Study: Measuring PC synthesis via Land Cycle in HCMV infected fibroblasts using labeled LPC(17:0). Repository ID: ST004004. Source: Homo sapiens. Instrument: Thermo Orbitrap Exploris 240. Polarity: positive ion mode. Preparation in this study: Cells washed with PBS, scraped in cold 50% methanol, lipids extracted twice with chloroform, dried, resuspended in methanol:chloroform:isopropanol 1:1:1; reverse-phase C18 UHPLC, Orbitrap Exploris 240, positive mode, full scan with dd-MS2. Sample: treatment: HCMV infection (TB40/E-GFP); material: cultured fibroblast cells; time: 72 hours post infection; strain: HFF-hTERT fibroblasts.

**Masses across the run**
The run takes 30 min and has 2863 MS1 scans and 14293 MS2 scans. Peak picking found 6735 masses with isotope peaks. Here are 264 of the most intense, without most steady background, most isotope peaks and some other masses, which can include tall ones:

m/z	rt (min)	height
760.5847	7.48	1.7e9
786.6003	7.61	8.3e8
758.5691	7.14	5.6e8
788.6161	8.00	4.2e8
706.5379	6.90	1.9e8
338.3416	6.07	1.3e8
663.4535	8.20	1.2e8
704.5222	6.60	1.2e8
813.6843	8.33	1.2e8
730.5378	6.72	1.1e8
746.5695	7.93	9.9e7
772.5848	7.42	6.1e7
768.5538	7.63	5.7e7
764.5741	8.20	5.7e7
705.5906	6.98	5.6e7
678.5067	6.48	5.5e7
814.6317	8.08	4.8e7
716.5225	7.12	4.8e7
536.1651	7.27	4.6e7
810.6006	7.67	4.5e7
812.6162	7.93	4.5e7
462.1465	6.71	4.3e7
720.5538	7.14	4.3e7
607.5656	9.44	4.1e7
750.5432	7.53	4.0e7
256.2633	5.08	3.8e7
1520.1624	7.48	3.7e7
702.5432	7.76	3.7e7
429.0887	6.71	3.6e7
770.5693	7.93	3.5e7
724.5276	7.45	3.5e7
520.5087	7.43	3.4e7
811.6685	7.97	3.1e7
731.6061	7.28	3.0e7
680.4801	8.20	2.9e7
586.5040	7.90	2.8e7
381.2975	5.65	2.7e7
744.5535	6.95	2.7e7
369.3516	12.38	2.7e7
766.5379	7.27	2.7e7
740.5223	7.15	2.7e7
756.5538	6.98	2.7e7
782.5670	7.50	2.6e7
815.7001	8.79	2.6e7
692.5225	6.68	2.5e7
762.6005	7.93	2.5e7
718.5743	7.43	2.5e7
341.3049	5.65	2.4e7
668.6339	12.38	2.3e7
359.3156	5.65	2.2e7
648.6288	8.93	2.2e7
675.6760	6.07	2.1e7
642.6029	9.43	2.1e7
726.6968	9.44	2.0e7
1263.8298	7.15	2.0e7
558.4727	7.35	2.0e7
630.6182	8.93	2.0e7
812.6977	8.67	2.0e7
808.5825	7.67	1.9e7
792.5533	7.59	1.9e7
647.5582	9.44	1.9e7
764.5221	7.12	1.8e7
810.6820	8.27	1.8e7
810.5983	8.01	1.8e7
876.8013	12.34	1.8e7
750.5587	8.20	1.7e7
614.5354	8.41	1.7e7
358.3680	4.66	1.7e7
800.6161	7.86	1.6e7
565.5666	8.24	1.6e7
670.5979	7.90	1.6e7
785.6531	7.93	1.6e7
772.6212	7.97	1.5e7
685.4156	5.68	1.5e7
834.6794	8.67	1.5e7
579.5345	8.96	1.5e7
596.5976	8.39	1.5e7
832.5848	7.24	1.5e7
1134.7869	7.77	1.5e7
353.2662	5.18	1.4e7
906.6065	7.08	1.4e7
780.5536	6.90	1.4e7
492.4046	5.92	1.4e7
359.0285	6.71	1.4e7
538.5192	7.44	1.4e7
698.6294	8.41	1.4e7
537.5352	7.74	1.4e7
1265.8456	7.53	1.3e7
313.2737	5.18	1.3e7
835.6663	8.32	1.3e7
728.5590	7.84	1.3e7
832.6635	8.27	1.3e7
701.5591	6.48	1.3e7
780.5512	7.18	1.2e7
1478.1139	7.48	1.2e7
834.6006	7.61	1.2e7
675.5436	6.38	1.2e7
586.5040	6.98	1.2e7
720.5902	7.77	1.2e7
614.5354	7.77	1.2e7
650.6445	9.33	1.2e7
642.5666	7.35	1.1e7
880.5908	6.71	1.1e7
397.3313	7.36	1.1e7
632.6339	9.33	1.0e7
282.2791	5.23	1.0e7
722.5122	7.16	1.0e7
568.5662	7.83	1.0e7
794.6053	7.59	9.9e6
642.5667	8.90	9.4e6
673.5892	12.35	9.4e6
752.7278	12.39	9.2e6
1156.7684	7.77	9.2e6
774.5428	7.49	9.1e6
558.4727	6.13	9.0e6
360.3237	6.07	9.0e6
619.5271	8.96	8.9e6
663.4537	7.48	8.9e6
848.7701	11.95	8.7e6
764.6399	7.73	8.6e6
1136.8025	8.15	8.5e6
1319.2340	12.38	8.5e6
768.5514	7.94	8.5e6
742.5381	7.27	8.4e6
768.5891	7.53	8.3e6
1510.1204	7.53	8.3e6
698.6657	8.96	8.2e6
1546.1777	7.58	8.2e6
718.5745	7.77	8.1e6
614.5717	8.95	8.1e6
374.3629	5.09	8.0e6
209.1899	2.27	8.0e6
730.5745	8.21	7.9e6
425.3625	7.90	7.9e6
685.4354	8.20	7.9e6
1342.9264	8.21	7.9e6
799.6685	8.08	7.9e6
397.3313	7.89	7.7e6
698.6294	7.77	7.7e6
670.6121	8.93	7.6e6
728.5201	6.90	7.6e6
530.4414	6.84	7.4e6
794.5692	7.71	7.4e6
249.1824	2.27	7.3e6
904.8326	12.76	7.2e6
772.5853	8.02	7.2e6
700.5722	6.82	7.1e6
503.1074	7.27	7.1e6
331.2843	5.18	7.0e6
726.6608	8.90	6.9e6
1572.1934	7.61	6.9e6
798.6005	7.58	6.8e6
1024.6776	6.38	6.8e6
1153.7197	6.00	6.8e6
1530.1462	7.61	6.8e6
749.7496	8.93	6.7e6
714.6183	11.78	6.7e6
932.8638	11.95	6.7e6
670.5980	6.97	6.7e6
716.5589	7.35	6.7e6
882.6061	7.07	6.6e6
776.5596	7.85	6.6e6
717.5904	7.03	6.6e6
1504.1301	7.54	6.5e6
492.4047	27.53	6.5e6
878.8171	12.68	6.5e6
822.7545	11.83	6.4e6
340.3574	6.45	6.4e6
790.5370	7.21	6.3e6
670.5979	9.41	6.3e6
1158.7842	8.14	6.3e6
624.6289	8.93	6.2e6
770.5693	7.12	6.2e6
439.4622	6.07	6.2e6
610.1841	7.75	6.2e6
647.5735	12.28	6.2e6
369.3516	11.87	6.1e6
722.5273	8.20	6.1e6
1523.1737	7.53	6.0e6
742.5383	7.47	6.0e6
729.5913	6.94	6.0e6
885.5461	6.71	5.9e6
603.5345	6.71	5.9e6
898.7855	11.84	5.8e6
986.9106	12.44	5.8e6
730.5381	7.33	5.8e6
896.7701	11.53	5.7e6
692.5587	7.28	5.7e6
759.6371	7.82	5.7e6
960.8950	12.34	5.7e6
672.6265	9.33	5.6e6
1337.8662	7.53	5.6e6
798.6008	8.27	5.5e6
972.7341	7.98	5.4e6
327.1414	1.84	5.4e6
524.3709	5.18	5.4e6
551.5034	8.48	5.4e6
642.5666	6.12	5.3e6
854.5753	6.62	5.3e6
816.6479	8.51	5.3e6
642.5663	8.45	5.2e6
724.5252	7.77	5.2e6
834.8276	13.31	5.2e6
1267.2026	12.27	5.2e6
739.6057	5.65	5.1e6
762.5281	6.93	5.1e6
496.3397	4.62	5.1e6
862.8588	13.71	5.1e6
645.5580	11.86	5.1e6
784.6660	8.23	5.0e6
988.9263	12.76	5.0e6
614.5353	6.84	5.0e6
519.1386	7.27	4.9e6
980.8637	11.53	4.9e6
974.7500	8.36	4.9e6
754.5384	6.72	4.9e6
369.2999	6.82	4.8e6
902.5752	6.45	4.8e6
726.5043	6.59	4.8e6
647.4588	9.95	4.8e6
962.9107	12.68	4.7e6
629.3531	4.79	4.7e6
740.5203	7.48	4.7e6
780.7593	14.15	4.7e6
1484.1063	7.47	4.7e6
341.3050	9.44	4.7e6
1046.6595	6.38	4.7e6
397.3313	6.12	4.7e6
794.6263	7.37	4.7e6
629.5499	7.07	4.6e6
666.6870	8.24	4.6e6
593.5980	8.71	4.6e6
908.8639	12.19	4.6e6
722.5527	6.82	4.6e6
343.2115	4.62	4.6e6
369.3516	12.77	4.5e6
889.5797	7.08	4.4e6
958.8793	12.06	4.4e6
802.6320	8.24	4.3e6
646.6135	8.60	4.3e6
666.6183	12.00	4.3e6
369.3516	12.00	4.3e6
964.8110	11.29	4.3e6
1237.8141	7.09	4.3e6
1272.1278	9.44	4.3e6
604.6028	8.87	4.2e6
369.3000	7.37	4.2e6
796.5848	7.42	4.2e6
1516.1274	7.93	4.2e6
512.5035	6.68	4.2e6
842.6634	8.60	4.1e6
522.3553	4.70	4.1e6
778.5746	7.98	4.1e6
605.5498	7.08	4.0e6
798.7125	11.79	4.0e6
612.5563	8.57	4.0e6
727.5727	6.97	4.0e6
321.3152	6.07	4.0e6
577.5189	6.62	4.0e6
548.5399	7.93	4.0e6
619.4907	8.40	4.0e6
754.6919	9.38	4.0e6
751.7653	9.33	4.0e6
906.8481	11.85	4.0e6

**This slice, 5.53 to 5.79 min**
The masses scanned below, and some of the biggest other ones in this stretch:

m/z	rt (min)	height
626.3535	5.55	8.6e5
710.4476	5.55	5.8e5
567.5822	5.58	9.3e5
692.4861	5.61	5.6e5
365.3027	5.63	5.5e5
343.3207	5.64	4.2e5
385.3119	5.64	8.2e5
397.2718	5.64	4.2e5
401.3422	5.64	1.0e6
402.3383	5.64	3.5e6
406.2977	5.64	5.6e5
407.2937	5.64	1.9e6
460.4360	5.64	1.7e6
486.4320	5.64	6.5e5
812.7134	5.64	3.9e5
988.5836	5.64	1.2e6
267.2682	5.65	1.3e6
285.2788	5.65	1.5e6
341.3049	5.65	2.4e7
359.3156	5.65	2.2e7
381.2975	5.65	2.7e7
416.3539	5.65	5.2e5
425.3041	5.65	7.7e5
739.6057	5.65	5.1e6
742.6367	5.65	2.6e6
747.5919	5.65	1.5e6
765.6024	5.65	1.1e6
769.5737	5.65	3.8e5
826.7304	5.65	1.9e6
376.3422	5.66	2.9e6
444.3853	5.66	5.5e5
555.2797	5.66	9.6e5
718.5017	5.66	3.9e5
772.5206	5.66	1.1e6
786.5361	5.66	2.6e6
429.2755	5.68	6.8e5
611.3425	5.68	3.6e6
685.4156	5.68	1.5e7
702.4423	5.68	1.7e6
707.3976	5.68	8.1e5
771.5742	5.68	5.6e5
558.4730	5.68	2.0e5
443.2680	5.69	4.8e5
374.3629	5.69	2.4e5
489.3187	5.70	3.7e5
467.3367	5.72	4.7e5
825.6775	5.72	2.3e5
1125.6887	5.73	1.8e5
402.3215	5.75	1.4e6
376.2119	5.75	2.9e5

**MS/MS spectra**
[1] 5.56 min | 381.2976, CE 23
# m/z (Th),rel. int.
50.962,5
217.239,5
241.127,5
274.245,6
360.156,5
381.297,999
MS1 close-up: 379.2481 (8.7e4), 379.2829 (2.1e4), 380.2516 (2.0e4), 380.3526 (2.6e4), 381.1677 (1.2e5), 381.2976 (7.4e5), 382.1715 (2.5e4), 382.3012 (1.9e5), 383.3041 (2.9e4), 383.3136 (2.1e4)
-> Tentative composition C21H42NaO4+. This ion alone may not settle the call.

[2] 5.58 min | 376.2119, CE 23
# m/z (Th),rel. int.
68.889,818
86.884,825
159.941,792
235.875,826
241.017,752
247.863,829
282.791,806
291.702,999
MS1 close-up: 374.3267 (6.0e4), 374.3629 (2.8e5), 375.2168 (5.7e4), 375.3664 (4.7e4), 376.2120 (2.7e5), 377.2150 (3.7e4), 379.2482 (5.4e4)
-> Tentative composition C21H30NO5+. This ion alone may not settle the call. Some main peaks are unassigned, so the spectrum may be mixed.

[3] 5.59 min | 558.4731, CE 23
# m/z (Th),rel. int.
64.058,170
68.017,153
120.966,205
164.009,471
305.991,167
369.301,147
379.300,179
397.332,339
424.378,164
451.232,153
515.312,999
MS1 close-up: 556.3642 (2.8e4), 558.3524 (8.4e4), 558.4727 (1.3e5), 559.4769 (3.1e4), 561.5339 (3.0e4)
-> Tentative composition C32H64NO6+. Some main peaks are unassigned, so the spectrum may be mixed.

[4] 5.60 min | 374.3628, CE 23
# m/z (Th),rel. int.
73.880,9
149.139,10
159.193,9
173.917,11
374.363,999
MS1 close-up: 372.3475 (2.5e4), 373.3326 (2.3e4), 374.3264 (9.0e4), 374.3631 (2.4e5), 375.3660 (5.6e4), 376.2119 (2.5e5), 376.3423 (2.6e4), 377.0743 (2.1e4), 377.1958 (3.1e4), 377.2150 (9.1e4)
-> Tentative composition C22H48NO3+. This scan alone may not settle the call.

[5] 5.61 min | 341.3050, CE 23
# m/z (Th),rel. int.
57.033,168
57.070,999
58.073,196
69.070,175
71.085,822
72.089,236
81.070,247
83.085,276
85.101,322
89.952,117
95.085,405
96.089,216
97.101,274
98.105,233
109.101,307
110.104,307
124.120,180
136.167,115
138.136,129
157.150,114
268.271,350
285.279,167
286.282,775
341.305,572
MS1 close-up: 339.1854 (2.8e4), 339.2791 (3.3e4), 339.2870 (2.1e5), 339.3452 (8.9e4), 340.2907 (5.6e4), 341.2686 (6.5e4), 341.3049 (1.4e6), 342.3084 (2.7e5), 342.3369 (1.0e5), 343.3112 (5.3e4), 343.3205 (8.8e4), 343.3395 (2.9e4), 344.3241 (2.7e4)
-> Likely the lipid MG 18:0 (C21H42O4, [M+H-H2O]+). Estimated probability 0.73.
Fragment ions:
  57.033 C3H5O+
  57.070 C4H9+
  69.070 C5H9+
  71.085 C5H11+
  81.070 C6H9+
  83.085 C6H11+
  85.101 C6H13+
  95.085 C7H11+
  97.101 C7H13+
  109.101 C8H13+
  285.279 C18H37O2+ (loss of C3H4O)
  341.305 C21H41O3+ (precursor)

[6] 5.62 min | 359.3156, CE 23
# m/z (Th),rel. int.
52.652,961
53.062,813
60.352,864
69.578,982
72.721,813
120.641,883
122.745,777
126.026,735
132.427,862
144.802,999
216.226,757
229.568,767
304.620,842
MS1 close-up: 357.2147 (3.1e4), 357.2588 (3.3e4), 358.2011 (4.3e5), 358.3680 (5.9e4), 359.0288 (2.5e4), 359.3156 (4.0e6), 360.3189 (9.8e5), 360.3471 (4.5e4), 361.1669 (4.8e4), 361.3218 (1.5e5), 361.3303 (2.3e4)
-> Appears at about the same time as scan 1, and the two masses fit one molecule, C21H42O4, as [M+Na]+ there and [M+H]+ here. That would make the ion C21H43O4+.

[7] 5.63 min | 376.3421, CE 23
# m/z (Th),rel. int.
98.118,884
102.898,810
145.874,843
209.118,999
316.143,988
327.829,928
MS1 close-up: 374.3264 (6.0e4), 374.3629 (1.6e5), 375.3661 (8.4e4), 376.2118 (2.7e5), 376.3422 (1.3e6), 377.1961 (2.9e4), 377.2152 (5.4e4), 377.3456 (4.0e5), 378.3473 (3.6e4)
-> Comes out with scan 1, and together they fit one molecule, C21H42O4, as [M+Na]+ there and [M+NH4]+ here. That would make the ion C21H46NO4+.

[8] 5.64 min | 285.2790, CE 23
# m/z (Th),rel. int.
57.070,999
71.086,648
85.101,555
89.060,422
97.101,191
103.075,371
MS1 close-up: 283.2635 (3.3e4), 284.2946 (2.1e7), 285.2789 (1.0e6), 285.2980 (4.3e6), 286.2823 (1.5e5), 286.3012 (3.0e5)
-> Comes out with scan 5, which has this ion among its fragments, so it may be a piece formed before the scan. Without that clue: Tentatively stearic acid, CCCCCCCCCCCCCCCCCC(=O)O or a related isomer (C18H36O2, [M+H]+). Estimated probability 0.50. Likely class: Fatty Acyls. The spectrum may be mixed.
Fragment ions:
  57.070 C4H9+
  71.086 C5H11+
  85.101 C6H13+
  97.101 C7H13+
  103.075 C5H11O2+

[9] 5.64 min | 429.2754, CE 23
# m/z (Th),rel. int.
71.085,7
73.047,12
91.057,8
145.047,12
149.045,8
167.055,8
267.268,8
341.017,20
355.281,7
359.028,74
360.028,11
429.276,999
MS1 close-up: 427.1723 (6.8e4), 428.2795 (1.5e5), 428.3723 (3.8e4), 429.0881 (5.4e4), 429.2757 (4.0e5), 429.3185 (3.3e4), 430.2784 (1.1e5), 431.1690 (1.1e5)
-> Reads as siloxane background ion. Estimated probability 0.95.

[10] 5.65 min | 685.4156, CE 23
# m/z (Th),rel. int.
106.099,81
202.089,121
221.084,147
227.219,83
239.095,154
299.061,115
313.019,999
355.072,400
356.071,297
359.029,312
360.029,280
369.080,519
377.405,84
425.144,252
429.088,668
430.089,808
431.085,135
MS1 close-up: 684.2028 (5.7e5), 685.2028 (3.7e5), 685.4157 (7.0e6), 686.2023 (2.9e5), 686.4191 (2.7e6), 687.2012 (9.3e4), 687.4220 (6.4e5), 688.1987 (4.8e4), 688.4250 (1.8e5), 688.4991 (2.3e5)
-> Reads as siloxane background ion. This scan alone may not settle the call. Estimated probability 0.93.

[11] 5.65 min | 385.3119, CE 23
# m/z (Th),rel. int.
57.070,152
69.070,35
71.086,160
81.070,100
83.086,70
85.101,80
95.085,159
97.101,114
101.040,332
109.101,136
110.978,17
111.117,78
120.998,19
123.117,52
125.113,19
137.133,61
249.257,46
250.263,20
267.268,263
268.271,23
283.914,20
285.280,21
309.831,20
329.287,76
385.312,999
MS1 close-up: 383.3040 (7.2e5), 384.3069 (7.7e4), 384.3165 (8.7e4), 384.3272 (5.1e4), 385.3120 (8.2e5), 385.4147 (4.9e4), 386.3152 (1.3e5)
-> Tentative composition C23H43O4+. What was isolated is the M+2 isotope of that ion. Estimated probability 0.74.

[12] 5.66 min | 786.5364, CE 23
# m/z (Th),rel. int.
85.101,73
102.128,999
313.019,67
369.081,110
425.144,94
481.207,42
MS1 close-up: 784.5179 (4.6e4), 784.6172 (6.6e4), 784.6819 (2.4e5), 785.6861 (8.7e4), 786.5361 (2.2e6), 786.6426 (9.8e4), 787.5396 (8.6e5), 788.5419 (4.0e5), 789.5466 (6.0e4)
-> Unknown.

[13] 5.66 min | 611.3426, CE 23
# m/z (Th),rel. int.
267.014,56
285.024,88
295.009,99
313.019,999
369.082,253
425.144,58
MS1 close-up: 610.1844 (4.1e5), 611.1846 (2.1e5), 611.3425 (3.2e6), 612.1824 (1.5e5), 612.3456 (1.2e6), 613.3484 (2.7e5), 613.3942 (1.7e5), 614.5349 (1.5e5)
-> Formula candidates: C32H51O11+ 0.90. If C32H51O11+: fragments: 425.144 C20H25O10+, 369.082 C16H17O10+, 313.019 C12H9O10+, 295.009 C12H7O9+, 285.024 C11H9O9+, 267.014 C11H7O8+.

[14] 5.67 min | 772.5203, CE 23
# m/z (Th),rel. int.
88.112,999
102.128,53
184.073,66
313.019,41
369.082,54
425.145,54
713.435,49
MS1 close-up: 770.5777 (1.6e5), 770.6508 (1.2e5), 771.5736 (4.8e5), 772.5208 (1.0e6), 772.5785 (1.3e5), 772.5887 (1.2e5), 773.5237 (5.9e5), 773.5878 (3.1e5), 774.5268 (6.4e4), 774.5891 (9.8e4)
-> Not annotated.

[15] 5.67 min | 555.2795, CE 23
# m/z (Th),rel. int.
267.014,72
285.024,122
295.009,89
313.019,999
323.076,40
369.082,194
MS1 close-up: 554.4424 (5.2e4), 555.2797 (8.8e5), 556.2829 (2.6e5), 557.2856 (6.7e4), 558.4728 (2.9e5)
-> Tentative composition C28H43O11+. Estimated probability 0.50.
Fragment ions:
  267.014 C11H7O8+
  285.024 C11H9O9+
  295.009 C12H7O9+
  313.019 C12H9O10+
  323.076 C15H15O8+
  369.082 C16H17O10+

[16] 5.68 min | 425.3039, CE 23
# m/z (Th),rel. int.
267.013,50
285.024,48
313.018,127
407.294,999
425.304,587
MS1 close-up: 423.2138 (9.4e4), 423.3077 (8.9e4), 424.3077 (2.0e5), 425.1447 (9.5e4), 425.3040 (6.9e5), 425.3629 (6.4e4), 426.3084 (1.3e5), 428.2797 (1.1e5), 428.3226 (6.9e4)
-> Tentative composition C28H41O3+. This scan alone may not settle the call. Estimated probability 0.90.
Candidates for C28H40O3 [M+H]+, with the chance of each:
  9alpha,11alpha-dihydroxyergosta-4,6,8(14),22-tetraen-3-one, CC(C)C(C)C=CC(C)C1CCC2=C3C=CC4=CC(=O)CCC4(C)C3(O)C(O)CC21C: 12%
  9alpha,15alpha-dihydroxyergosta-4,6,8(14),22-tetraene-3-one, CC(C)C(C)C=CC(C)C1CC(O)C2=C3C=CC4=CC(=O)CCC4(C)C3(O)CCC21C: 5%
  other: 83%
Fragment ions:
  407.294 C28H39O2+ (loss of H2O)
  425.304 C28H41O3+ (precursor)

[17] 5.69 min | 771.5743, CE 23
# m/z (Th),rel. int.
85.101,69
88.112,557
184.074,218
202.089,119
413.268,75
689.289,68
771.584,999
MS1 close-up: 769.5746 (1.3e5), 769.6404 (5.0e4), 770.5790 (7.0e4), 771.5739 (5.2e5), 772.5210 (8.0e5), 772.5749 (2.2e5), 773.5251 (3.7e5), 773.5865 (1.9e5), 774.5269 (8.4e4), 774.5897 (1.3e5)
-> No confident match or formula.

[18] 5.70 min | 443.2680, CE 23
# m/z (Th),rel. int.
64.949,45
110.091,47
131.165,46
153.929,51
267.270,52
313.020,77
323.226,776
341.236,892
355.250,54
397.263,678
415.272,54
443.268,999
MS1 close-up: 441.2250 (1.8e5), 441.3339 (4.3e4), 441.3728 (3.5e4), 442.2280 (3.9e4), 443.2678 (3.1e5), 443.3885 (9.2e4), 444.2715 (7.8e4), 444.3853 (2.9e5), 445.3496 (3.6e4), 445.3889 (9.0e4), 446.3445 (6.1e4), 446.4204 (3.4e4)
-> Precursor loses CH2O2 to 397.263. Formula candidates: C20H45O6P2+ 0.33.

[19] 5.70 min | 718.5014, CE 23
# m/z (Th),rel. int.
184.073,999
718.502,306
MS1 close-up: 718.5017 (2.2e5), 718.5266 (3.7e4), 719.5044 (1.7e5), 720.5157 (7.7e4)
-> Likely formula C38H74NO10P ([M+H-H2O]+, ion C38H73NO9P+). Estimated probability 0.81.
Fragment ions:
  184.073 C5H15NO4P+
  718.502 C38H73NO9P+ (precursor)

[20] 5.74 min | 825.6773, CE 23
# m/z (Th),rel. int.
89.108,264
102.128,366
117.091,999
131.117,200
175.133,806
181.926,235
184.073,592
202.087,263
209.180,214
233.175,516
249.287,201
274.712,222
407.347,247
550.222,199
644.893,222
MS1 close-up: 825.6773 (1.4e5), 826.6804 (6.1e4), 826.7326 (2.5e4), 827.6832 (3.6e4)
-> Unknown.

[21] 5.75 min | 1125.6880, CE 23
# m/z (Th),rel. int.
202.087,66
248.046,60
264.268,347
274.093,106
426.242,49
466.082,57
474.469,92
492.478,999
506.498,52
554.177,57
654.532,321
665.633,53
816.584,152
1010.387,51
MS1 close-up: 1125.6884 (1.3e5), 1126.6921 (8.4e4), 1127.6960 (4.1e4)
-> Likely formula C55H100N2O21 ([M+H]+, ion C55H101N2O21+). Estimated probability 0.92. Likely class: Sphingolipids.
Candidates for C55H100N2O21 [M+H]+, with the chance of each:
  GM3 d18:1/14:0, CCCCCCCCCCCCCC=CC(O)C(COC1OC(CO)C(OC2OC(CO)C(O)C(OC3(C(=O)O)CC(O)C(NC(C)=O)C(C(O)C(O)CO)O3)C2O)C(O)C1O)NC(=O)CCCCCCCCCCCCC: 24%
  GM3 d20:1/12:0, CCCCCCCCCCCCCCCC=CC(O)C(COC1OC(CO)C(OC2OC(CO)C(O)C(OC3(C(=O)O)CC(O)C(NC(C)=O)C(C(O)C(O)CO)O3)C2O)C(O)C1O)NC(=O)CCCCCCCCCCC: 5%
  other: 71%
Fragment ions:
  264.268 C18H34N+
  426.242 C29H32NO2+
  466.082 C16H20NO15+
  492.478 C32H62NO2+
  654.532 C41H70N2O4+•
  665.633 C45H81N2O+
  816.584 C44H82NO12+

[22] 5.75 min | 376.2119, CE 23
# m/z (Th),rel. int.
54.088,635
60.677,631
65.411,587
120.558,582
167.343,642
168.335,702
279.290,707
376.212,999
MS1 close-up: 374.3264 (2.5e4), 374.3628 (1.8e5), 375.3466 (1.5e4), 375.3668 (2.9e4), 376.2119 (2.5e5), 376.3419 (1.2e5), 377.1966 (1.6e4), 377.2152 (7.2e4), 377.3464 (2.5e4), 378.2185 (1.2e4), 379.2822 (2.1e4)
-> Tentative composition C21H30NO5+. This ion alone may not settle the call. Some main peaks are unassigned, so the spectrum may be mixed.

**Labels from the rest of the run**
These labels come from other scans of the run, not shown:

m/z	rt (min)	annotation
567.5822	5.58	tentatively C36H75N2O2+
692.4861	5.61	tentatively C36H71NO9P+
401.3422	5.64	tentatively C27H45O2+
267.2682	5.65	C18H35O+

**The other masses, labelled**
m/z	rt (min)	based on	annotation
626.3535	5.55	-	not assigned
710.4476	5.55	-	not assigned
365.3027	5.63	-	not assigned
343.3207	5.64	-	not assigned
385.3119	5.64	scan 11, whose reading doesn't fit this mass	not assigned
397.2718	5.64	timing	probably [M+K]+ of the molecule that gives 341.3049 (likely MG 18:0)
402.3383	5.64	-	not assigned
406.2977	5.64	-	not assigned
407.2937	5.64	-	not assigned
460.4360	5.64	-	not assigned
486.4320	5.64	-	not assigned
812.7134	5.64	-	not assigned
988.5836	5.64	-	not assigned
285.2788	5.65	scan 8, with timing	tentatively stearic acid or an isomer, C18H36O2 [M+H]+ (the spectrum may be mixed), though it may just be an in-source fragment of the molecule that gives 341.3049 (likely MG 18:0)
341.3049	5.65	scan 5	likely MG 18:0, C21H42O4 [M+H-H2O]+
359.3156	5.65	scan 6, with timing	probably [M+H]+ of the molecule that gives 381.2975 (tentatively C21H42O4)
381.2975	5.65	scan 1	tentatively C21H42NaO4+, which with 359.3156 and 376.3422 fits [M+Na]+ of C21H42O4
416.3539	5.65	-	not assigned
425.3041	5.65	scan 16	tentatively C28H41O3+
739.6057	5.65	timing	probably [2M+Na]+ of the molecule that gives 341.3049 (likely MG 18:0)
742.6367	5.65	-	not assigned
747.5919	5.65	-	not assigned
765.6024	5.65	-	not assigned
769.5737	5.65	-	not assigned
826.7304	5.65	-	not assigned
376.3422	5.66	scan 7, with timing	probably [M+NH4]+ of the molecule that gives 381.2975 (tentatively C21H42O4)
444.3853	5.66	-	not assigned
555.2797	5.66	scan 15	tentatively C28H43O11+
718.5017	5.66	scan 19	probably C38H74NO10P [M+H-H2O]+
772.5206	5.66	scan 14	not assigned
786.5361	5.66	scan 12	not assigned
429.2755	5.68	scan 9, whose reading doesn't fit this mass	not assigned
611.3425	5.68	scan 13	not assigned
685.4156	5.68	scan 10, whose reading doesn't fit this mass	not assigned
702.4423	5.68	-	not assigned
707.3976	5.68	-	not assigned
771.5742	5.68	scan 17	not assigned
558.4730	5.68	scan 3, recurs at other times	tentatively C32H64NO6+ (the spectrum may be mixed) (perhaps background, or a peak's tail)
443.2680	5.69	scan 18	not assigned
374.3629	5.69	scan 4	tentatively C22H48NO3+
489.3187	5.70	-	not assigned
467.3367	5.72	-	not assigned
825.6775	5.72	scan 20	not assigned
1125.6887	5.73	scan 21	probably C55H100N2O21 [M+H]+
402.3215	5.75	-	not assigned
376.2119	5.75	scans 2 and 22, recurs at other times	tentatively C21H30NO5+ (the spectrum may be mixed) (perhaps background, or a peak's tail)

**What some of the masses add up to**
- At 5.65 min, 3 masses probably come from one molecule, likely MG 18:0 (C21H42O4): 341.3049 [M+H-H2O]+, 397.2718 [M+K]+ and 739.6057 [2M+Na]+.
- At 5.65 min, 3 masses probably come from one molecule, C21H42O4: 381.2975 [M+Na]+, 359.3156 [M+H]+ and 376.3422 [M+NH4]+.